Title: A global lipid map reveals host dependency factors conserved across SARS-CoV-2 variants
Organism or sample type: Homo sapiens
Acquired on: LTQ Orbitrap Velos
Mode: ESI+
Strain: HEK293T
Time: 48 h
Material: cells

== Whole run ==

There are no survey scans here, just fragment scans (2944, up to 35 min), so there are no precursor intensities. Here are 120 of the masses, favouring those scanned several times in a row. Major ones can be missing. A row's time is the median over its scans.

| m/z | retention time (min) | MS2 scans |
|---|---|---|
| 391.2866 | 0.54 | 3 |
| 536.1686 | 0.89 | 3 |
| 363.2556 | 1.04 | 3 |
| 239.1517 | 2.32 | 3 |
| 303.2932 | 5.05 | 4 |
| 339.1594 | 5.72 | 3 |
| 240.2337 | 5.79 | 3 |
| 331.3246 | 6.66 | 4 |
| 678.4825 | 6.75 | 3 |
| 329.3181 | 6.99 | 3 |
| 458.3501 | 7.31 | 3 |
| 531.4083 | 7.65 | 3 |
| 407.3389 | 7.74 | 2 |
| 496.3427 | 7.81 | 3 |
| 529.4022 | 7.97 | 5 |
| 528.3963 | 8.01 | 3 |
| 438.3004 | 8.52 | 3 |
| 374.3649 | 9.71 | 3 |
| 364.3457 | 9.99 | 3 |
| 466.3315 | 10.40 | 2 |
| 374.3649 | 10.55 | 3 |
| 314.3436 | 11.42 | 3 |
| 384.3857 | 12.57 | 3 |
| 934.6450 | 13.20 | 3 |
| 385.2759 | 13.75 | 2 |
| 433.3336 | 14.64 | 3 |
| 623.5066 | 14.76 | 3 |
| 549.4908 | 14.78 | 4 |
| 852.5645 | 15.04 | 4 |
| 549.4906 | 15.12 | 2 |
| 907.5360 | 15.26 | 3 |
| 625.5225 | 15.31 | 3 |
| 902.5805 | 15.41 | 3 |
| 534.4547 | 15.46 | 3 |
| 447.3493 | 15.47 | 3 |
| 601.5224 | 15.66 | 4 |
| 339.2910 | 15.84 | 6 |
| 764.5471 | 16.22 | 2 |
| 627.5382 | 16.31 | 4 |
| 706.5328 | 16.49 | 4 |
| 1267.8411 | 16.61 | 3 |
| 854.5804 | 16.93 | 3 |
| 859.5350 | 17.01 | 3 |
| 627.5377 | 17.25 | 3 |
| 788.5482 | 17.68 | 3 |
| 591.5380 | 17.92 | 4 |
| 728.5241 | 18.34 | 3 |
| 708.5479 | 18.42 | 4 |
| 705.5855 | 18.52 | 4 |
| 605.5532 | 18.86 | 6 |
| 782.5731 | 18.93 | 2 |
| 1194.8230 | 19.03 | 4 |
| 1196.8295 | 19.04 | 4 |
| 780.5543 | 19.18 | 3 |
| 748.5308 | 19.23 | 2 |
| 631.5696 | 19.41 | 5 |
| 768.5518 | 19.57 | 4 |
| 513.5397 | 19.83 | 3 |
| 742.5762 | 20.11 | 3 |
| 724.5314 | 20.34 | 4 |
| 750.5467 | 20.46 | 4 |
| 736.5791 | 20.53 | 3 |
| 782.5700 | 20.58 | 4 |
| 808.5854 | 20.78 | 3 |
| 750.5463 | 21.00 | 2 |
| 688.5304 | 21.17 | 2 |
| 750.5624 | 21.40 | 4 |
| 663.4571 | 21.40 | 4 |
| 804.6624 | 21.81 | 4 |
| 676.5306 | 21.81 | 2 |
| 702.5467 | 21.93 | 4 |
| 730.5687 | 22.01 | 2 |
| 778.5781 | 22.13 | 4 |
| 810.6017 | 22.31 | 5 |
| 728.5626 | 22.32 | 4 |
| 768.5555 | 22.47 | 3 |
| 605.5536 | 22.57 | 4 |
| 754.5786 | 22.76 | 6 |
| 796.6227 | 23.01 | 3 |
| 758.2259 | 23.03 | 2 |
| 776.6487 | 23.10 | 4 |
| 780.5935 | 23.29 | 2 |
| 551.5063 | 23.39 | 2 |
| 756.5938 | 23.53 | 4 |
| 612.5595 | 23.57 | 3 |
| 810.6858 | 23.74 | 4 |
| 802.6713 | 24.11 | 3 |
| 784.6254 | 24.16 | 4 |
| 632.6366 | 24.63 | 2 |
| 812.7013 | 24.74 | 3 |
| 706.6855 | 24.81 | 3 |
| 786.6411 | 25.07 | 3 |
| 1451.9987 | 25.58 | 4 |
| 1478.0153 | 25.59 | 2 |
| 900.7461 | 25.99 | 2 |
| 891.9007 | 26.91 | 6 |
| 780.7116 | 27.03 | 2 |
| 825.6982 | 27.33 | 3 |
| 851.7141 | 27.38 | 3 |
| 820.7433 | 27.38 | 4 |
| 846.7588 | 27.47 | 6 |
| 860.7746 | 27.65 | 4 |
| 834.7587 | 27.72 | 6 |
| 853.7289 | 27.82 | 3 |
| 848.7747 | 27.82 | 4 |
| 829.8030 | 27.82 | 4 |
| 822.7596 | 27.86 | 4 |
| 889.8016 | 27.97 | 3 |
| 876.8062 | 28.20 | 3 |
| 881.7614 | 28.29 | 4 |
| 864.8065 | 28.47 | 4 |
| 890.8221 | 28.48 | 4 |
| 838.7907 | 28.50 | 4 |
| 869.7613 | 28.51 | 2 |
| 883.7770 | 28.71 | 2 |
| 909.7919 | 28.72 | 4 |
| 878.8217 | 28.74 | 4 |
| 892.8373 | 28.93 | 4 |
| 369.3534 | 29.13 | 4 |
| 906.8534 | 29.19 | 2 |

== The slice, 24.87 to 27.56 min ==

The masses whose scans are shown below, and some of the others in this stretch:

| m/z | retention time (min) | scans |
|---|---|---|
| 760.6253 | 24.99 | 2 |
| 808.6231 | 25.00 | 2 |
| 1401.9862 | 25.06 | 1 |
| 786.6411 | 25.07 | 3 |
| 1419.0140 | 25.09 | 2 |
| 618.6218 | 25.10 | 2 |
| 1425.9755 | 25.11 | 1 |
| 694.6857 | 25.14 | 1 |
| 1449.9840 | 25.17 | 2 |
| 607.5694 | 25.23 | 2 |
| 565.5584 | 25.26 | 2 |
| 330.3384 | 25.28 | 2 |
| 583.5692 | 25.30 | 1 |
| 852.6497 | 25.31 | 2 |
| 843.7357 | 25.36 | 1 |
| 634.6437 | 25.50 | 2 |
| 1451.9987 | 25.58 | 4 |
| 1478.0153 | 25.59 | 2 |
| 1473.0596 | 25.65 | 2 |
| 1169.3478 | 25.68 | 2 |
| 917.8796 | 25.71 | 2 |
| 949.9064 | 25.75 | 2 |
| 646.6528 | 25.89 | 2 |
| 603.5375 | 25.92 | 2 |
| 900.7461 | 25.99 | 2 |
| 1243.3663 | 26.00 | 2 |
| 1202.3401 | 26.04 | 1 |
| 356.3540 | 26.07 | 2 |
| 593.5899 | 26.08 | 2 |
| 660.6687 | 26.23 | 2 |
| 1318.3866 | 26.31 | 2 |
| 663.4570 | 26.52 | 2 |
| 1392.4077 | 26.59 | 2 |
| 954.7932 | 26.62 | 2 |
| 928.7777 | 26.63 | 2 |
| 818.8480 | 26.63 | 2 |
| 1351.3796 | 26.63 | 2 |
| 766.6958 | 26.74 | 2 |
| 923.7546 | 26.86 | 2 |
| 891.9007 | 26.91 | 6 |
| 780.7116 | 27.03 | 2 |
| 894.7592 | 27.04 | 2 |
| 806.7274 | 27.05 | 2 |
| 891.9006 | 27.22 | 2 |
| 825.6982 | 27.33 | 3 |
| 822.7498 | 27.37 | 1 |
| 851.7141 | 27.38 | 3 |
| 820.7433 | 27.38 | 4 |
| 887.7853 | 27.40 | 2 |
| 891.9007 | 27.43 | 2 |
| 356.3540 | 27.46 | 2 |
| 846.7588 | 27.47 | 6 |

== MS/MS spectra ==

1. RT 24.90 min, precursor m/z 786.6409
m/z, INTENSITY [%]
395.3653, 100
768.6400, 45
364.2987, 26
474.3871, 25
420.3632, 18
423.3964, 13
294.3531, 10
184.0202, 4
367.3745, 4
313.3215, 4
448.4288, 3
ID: Tentative composition C45H89NO7P+.

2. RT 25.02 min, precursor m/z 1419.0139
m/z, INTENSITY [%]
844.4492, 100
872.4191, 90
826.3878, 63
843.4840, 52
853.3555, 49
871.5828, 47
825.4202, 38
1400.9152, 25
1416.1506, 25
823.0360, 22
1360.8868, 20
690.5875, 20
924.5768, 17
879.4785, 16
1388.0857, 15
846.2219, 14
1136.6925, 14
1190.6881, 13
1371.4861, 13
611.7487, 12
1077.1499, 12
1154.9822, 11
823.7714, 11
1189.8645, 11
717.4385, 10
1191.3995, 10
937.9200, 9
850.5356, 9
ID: Tentative composition C77H146NO17P2+. Much of the strong signal is not assigned to this ion.

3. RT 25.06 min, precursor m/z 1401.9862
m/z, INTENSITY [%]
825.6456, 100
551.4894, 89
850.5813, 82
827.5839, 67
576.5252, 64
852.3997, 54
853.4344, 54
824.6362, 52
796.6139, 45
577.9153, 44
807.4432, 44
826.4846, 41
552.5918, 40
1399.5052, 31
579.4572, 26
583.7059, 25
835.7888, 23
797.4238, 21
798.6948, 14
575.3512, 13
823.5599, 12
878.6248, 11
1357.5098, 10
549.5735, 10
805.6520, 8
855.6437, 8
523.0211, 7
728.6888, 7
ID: Tentative composition C77H143O17P2+. This ion alone may not settle the call. Much of the strong signal is not assigned to this ion.

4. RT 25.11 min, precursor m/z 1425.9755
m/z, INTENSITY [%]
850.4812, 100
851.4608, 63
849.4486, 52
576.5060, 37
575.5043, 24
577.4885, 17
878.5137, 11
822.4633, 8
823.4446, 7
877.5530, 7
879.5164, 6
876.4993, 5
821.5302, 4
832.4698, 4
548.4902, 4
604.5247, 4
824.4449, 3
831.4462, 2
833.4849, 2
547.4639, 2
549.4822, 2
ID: Tentative composition C77H142NaO17P2+. What was isolated is the M+2 isotope of that ion.

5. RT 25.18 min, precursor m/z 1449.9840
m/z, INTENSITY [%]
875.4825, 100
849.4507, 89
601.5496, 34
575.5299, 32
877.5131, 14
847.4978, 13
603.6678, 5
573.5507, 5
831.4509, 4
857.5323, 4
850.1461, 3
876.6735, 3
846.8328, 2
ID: Tentative composition C79H144NaO17P2+. This ion alone may not settle the call. Much of the strong signal is not assigned to this ion.

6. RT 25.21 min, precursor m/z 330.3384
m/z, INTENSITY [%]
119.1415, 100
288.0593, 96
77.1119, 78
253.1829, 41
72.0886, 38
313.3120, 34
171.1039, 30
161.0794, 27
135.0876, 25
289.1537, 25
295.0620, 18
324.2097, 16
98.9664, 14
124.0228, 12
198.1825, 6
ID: The ion is C20H44NO2+. Much of the strong signal is not assigned to this ion.

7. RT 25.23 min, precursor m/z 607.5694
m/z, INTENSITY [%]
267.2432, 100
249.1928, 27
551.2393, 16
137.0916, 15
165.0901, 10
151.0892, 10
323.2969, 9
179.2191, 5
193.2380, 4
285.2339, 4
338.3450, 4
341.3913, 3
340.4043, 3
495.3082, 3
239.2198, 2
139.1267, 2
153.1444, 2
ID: The ion is C39H75O4+. A better scan would help confirm this. Much of the strong signal is not assigned to this ion.

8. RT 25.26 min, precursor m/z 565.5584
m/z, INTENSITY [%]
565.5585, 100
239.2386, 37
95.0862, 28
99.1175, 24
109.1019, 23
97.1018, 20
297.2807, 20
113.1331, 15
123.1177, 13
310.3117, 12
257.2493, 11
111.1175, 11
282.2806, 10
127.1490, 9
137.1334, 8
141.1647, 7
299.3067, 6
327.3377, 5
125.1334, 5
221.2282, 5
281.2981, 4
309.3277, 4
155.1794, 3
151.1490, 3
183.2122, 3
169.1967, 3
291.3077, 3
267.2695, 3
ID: Tentative formulas, best first: C37H73O3+, score 0.77. The first would be C37H72O3 as [M+H]+. Assuming C37H73O3+: assigned ions: 297.2807 C19H37O2+, 267.2695 C18H35O+, 257.2493 C16H33O2+, 239.2386 C16H31O+, 221.2282 C16H29+, 183.2122 C13H27+, 169.1967 C12H25+, 155.1794 C11H23+, 151.1490 C11H19+, 141.1647 C10H21+, 137.1334 C10H17+, 127.1490 C9H19+, 125.1334 C9H17+, 123.1177 C9H15+, 113.1331 C8H17+, 111.1175 C8H15+, 109.1019 C8H13+, 99.1175 C7H15+, 97.1018 C7H13+, 95.0862 C7H11+. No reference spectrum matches.

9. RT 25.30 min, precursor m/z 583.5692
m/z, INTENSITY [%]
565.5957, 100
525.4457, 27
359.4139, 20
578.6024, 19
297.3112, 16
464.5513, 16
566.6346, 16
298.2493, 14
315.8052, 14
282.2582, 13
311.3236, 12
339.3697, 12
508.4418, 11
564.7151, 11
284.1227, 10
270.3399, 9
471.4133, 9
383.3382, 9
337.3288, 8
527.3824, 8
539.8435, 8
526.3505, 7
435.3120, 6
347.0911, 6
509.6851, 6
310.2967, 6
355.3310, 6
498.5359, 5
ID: The ion is C37H75O4+. A better scan would help confirm this. Much of the strong signal is not assigned to this ion.

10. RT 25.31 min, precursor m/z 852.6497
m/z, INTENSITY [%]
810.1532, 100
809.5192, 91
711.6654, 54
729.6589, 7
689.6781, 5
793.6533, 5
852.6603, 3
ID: The ion is C47H92NNaO8P+. A better scan would help confirm this. Much of the strong signal is not assigned to this ion.

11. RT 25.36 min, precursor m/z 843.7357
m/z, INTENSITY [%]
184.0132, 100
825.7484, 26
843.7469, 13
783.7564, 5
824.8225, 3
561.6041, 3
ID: Tentative composition C49H100N2O6P+. A better scan would help confirm this.

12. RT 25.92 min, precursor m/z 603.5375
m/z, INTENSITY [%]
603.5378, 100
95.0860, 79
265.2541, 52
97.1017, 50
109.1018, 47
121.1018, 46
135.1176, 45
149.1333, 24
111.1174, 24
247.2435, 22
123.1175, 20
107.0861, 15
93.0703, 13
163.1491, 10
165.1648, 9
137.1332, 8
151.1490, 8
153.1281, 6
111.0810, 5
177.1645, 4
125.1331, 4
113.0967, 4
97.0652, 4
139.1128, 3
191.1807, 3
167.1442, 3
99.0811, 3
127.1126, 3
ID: The ion is C39H71O4+. Class: Glycerolipids.
Fragment ions:
m/z 93.0703 C7H9+
m/z 95.0860 C7H11+
m/z 97.0652 C6H9O+
m/z 97.1017 C7H13+
m/z 107.0861 C8H11+
m/z 109.1018 C8H13+
m/z 111.0810 C7H11O+
m/z 111.1174 C8H15+
m/z 113.0967 C7H13O+
m/z 121.1018 C9H13+
m/z 123.1175 C9H15+
m/z 125.1331 C9H17+
m/z 135.1176 C10H15+
m/z 137.1332 C10H17+
m/z 149.1333 C11H17+
m/z 151.1490 C11H19+
m/z 153.1281 C10H17O+
m/z 163.1491 C12H19+
m/z 165.1648 C12H21+
m/z 177.1645 C13H21+
m/z 247.2435 C18H31+
m/z 265.2541 C18H33O+
m/z 603.5378 precursor

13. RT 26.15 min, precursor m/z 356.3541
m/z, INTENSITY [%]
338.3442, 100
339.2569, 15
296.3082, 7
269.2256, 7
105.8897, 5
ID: The ion is C22H46NO2+.
Fragment ions:
m/z 338.3442 C22H44NO+ (loss of H2O)

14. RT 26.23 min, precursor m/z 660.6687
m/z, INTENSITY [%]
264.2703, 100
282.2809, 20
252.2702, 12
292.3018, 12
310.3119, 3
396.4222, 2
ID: Lipid: Cer 18:1;O2/26:0 (C44H87NO3, [M+H-H2O]+).
Fragment ions:
m/z 252.2702 C17H34N+
m/z 264.2703 C18H34N+
m/z 282.2809 C18H36NO+
m/z 292.3018 C20H38N+

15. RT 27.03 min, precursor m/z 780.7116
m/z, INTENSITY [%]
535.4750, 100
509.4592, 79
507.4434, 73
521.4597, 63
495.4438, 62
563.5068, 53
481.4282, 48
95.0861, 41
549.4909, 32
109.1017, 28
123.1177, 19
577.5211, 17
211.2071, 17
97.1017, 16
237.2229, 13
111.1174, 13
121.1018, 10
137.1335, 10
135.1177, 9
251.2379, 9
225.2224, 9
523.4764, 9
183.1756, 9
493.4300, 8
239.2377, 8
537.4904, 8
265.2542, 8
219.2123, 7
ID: [M+NH4]+ of TG 45:1, C48H90O6 (rule-based lipid annotation).
Fragment ions:
m/z 95.0861 C7H11+
m/z 97.1017 C7H13+
m/z 109.1017 C8H13+
m/z 111.1174 C8H15+
m/z 121.1018 C9H13+
m/z 123.1177 C9H15+
m/z 135.1177 C10H15+
m/z 137.1335 C10H17+
m/z 183.1756 C12H23O+
m/z 211.2071 C14H27O+
m/z 219.2123 C16H27+
m/z 225.2224 C15H29O+
m/z 237.2229 C16H29O+
m/z 239.2377 C16H31O+
m/z 251.2379 C17H31O+
m/z 265.2542 C18H33O+
m/z 481.4282 C30H57O4+
m/z 495.4438 C31H59O4+
m/z 507.4434 C32H59O4+
m/z 509.4592 C32H61O4+
m/z 521.4597 C33H61O4+
m/z 523.4764 C33H63O4+
m/z 535.4750 C34H63O4+
m/z 537.4904 C34H65O4+
m/z 549.4909 C35H65O4+
m/z 563.5068 C36H67O4+
m/z 577.5211 C37H69O4+

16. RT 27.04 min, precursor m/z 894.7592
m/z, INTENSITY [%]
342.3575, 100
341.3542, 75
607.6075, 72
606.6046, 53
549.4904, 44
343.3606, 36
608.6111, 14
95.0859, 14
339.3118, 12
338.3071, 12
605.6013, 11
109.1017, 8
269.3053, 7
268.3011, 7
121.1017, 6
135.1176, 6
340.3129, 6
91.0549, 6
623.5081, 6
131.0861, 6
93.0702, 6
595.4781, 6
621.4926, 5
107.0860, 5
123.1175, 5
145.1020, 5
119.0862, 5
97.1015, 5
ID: triacylglycerol; TG 54:7; C57H96O6; [M+NH4]+.
Fragment ions:
m/z 91.0549 C7H7+
m/z 93.0702 C7H9+
m/z 95.0859 C7H11+
m/z 97.1015 C7H13+
m/z 107.0860 C8H11+
m/z 109.1017 C8H13+
m/z 119.0862 C9H11+
m/z 121.1017 C9H13+
m/z 123.1175 C9H15+
m/z 131.0861 C10H11+
m/z 135.1176 C10H15+
m/z 145.1020 C11H13+
m/z 268.3011 C18H38N+
m/z 338.3071 C21H40NO2+
m/z 549.4904 C35H65O4+
m/z 607.6075 C40H79O3+
m/z 621.4926 C41H65O4+
m/z 623.5081 C41H67O4+

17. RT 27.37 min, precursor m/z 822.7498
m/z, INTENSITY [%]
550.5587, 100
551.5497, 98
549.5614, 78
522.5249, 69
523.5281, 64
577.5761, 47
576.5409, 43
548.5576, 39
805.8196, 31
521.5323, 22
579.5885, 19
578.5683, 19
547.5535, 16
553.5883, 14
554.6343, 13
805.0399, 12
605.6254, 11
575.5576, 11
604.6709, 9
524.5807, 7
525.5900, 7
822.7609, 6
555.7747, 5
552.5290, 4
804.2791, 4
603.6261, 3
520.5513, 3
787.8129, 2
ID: Tentative composition C51H98NO6+. What was isolated is the M+2 isotope of that ion.

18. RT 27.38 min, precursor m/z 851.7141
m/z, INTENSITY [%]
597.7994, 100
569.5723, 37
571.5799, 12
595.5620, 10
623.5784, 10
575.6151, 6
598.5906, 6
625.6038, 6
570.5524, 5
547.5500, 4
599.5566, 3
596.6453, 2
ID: The ion is C53H96NaO6+. A better scan would help confirm this. Much of the strong signal is not assigned to this ion.

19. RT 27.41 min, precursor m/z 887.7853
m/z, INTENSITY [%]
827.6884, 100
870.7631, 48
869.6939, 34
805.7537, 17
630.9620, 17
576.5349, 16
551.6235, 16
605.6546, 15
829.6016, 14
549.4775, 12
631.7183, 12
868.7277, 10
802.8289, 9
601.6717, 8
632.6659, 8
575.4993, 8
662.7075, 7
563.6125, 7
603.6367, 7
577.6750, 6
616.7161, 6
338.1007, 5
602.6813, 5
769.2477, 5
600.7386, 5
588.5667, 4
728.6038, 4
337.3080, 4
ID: Tentative composition C55H103N2O6+. This ion alone may not settle the call.

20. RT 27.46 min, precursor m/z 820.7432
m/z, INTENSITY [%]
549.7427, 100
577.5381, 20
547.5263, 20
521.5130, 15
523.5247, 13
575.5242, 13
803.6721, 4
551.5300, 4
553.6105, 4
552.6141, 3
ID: Tentative composition C51H98NO6+. Much of the strong signal is not assigned to this ion.

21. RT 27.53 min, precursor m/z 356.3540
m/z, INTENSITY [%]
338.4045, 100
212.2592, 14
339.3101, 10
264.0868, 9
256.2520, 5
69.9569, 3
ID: The ion is C22H46NO2+. Much of the strong signal is not assigned to this ion.

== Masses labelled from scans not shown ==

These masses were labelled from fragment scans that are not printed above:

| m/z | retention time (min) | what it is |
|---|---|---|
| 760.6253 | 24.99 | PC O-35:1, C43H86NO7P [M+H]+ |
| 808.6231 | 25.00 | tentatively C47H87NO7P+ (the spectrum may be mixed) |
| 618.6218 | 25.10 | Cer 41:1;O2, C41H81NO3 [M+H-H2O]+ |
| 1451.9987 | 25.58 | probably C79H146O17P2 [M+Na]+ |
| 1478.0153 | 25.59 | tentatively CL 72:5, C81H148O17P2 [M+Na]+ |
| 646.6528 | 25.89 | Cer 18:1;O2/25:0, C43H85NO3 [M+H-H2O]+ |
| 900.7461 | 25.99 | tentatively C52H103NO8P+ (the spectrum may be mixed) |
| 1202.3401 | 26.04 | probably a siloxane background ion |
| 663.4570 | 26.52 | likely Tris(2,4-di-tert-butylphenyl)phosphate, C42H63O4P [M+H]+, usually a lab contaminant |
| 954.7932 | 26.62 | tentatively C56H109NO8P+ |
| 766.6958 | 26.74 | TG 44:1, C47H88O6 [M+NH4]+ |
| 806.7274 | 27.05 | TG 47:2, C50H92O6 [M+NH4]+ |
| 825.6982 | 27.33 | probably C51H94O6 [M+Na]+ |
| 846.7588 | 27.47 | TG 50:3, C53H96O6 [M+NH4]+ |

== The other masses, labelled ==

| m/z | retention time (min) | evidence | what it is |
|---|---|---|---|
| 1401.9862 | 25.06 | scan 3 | tentatively C77H143O17P2+ (the spectrum may be mixed) |
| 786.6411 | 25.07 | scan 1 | tentatively C45H89NO7P+ |
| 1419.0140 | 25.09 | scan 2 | tentatively C77H146NO17P2+ (the spectrum may be mixed) |
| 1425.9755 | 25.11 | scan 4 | perhaps an isotope peak of C77H142NaO17P2+ |
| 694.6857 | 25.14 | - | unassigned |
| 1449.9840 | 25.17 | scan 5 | tentatively C79H144NaO17P2+ (the spectrum may be mixed) |
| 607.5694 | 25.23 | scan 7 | probably C39H75O4+ (the spectrum may be mixed) |
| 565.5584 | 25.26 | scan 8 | unassigned |
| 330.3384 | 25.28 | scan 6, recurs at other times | probably C20H44NO2+ (the spectrum may be mixed) (perhaps background, or a peak's tail) |
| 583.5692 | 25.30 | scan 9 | probably C37H75O4+ (the spectrum may be mixed) |
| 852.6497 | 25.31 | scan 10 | probably C47H92NNaO8P+ (the spectrum may be mixed) |
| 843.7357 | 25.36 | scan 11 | tentatively C49H100N2O6P+ |
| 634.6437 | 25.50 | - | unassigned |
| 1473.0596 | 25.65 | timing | probably [M+NH4]+ of the molecule that gives 1478.0153 (tentatively CL 72:5) |
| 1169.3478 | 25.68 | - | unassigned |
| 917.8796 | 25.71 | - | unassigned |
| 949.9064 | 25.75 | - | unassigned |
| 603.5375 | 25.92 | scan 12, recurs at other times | C39H71O4+ (perhaps background, or a peak's tail) |
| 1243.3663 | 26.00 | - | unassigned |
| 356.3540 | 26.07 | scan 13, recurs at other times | C22H46NO2+ (perhaps background, or a peak's tail) |
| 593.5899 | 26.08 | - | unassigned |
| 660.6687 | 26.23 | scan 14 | Cer 18:1;O2/26:0, C44H87NO3 [M+H-H2O]+ |
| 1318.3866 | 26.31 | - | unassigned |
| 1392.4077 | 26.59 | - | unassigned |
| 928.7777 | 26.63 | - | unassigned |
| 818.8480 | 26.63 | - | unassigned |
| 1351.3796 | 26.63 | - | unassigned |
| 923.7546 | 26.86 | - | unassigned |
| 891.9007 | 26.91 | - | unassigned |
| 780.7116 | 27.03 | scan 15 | TG 45:1, C48H90O6 [M+NH4]+ |
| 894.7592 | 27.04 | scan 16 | TG 54:7, C57H96O6 [M+NH4]+ |
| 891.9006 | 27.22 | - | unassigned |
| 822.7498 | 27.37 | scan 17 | perhaps an isotope peak of C51H98NO6+ |
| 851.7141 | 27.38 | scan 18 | probably C53H96NaO6+ (the spectrum may be mixed) |
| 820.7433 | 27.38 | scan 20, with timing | probably [M+NH4]+ of the molecule that gives 825.6982 (C51H94O6) |
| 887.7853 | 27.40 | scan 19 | tentatively C55H103N2O6+ |
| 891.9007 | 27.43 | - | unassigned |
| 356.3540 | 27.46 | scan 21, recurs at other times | probably C22H46NO2+ (the spectrum may be mixed) (perhaps background, or a peak's tail) |

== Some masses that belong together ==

- At 25.59 min, 2 masses probably come from one molecule, tentatively CL 72:5 (C81H148O17P2): 1478.0153 [M+Na]+ and 1473.0596 [M+NH4]+.
- At 27.33 min, 2 masses probably come from one molecule, C51H94O6: 825.6982 [M+Na]+ and 820.7433 [M+NH4]+.